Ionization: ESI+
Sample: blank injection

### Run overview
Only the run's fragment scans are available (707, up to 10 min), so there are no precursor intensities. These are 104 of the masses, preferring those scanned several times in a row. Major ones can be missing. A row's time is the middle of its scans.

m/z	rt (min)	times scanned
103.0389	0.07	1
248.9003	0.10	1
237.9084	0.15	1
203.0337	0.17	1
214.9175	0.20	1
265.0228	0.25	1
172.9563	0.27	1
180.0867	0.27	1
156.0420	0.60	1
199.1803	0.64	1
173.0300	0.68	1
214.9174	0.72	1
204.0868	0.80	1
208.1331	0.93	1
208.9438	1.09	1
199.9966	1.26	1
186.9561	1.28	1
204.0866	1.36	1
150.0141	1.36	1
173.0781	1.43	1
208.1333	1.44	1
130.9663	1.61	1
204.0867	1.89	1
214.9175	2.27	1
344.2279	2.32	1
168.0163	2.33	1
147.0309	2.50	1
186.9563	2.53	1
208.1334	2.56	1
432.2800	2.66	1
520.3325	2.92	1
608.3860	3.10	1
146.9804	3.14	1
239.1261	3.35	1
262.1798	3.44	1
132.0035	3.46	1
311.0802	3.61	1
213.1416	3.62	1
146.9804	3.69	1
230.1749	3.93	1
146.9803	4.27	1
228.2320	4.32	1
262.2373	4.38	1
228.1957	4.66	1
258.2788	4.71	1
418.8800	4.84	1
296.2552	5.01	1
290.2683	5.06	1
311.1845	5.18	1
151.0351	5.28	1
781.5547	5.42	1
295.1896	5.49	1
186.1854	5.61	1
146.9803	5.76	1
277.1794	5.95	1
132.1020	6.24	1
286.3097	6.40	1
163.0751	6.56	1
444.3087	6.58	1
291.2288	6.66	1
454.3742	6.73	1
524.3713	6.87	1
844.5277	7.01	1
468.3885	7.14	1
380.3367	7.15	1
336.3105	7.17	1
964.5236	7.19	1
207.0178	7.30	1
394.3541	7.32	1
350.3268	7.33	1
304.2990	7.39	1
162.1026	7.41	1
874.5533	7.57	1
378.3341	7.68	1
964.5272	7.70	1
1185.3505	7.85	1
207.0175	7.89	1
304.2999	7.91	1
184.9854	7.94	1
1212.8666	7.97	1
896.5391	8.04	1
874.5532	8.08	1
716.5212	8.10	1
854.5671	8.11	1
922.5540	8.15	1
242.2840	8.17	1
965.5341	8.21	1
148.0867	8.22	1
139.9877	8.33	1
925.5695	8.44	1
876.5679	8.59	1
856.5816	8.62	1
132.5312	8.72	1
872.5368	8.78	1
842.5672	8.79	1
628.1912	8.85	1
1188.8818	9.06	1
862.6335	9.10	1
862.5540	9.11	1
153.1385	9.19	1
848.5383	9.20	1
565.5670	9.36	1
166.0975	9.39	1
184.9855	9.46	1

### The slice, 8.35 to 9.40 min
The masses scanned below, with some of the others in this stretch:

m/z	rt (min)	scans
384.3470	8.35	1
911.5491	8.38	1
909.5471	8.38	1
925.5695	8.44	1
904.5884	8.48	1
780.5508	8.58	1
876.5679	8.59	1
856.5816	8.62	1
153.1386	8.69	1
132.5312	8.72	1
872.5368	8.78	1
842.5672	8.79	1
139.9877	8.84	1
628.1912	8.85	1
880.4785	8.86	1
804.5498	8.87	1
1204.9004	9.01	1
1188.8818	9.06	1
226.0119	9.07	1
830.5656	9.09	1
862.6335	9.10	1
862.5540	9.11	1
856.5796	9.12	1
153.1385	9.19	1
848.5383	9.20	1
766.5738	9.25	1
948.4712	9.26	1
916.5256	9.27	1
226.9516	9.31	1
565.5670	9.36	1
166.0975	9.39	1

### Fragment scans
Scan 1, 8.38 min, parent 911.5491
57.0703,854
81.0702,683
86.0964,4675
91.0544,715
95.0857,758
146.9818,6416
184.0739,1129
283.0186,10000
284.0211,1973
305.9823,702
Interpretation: No confident formula. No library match.

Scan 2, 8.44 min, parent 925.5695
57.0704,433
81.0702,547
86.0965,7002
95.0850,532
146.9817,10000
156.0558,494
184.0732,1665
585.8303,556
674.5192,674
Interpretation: No confident formula. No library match.

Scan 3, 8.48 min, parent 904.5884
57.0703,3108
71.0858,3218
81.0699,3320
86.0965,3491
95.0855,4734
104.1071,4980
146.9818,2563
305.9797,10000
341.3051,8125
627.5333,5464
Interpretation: Best ion formula, uncertain: C47H87NO13P+. Another ion of the same compound would help confirm this.
Assigned peaks: 57.0703 C4H9+; 71.0858 C5H11+; 81.0699 C6H9+; 95.0855 C7H11+; 341.3051 C21H41O3+; 627.5333 C41H71O4+

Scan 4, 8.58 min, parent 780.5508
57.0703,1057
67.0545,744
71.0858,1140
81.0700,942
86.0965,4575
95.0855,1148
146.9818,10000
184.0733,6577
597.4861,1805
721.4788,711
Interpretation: C42H80NNaO8P+; most likely C42H80NO8P as [M+Na]+. No structure assigned. Likely class: Glycerophospholipids.
Assigned peaks: 57.0703 C4H9+; 67.0545 C5H7+; 71.0858 C5H11+; 81.0700 C6H9+; 86.0965 C5H12N+; 95.0855 C7H11+; 146.9818 C2H5NaO4P+; 721.4788 C39H71NaO8P+ loss of C3H9N

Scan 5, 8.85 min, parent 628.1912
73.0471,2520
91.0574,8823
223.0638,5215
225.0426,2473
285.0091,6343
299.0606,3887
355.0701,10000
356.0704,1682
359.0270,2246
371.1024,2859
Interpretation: Reads as siloxane background ion.

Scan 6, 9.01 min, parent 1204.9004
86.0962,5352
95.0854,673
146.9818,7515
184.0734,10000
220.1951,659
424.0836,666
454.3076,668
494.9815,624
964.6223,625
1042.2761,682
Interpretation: No confident formula. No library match.

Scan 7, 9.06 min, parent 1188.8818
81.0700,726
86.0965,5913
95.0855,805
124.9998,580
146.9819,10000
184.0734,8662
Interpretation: No confident formula. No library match.

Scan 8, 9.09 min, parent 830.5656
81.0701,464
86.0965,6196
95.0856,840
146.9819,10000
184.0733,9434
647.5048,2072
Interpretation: Composition C46H82NNaO8P+; not identified further. Likely class: Glycerophospholipids.
Assigned peaks: 81.0701 C6H9+; 86.0965 C5H12N+; 95.0856 C7H11+; 146.9819 C2H5NaO4P+; 647.5048 C43H67O4+

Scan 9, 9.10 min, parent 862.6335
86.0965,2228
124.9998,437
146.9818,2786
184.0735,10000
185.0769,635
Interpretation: C50H89NO8P+; most likely C50H88NO8P as [M+H]+. No structure assigned.
Assigned peaks: 86.0965 C5H12N+; 124.9998 C2H6O4P+; 184.0735 C5H15NO4P+

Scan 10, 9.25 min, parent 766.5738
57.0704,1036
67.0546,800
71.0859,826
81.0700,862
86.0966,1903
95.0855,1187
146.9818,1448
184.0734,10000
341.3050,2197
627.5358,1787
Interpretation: Composition C44H81NO7P+; not identified further. Likely class: Glycerophospholipids.
Assigned peaks: 57.0704 C4H9+; 67.0546 C5H7+; 71.0859 C5H11+; 81.0700 C6H9+; 86.0966 C5H12N+; 95.0855 C7H11+; 184.0734 C5H15NO4P+; 341.3050 C21H41O3+; 627.5358 C41H71O4+

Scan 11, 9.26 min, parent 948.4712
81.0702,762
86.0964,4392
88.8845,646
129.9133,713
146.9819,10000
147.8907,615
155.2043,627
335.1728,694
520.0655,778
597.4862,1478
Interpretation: No confident formula. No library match.

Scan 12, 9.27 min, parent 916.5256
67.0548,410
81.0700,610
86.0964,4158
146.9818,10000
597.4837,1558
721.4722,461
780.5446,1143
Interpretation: No confident formula. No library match.

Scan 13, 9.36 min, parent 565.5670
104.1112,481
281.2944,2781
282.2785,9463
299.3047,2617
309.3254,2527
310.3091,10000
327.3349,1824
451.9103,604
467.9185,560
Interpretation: Tentatively N-[2-(hexadecanoylamino)ethyl]octadecanamide, CCCCCCCCCCCCCCCCCC(=O)NCCNC(=O)CCCCCCCCCCCCCCC or a related isomer (C36H72N2O2, [M+H]+). Likely class: Fatty Acyls.
Assigned peaks: 281.2944 C18H37N2+; 282.2785 C18H36NO+; 299.3047 C18H39N2O+; 309.3254 C20H41N2+; 310.3091 C20H40NO+
Ranked candidates for C36H72N2O2 [M+H]+: N-[2-(hexadecanoylamino)ethyl]octadecanamide, CCCCCCCCCCCCCCCCCC(=O)NCCNC(=O)CCCCCCCCCCCCCCC, p=0.43; none of these, p=0.57

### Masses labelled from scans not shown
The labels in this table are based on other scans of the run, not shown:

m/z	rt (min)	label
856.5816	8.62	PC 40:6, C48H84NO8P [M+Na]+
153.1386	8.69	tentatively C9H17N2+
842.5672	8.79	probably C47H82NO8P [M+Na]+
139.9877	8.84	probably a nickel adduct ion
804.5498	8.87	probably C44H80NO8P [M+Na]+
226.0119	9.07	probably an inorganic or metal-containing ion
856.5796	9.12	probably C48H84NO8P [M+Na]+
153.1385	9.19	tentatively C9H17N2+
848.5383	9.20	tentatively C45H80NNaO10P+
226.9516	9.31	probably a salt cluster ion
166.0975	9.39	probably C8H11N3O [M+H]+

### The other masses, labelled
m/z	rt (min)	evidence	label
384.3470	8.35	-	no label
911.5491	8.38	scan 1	no label
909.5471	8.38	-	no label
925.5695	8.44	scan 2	no label
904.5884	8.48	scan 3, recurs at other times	tentatively C47H87NO13P+ (perhaps background, or a peak's tail)
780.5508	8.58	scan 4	probably C42H80NO8P [M+Na]+
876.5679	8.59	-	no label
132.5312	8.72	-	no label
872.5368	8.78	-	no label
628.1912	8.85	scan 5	probably a siloxane background ion
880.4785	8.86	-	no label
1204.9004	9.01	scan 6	no label
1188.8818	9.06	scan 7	no label
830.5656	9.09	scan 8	C46H82NNaO8P+
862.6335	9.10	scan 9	probably C50H88NO8P [M+H]+
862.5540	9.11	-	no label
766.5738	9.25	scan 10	C44H81NO7P+
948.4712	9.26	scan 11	no label
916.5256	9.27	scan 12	no label
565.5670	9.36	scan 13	tentatively N-[2-(hexadecanoylamino)ethyl]octadecanamide or an isomer, C36H72N2O2 [M+H]+, usually a lab contaminant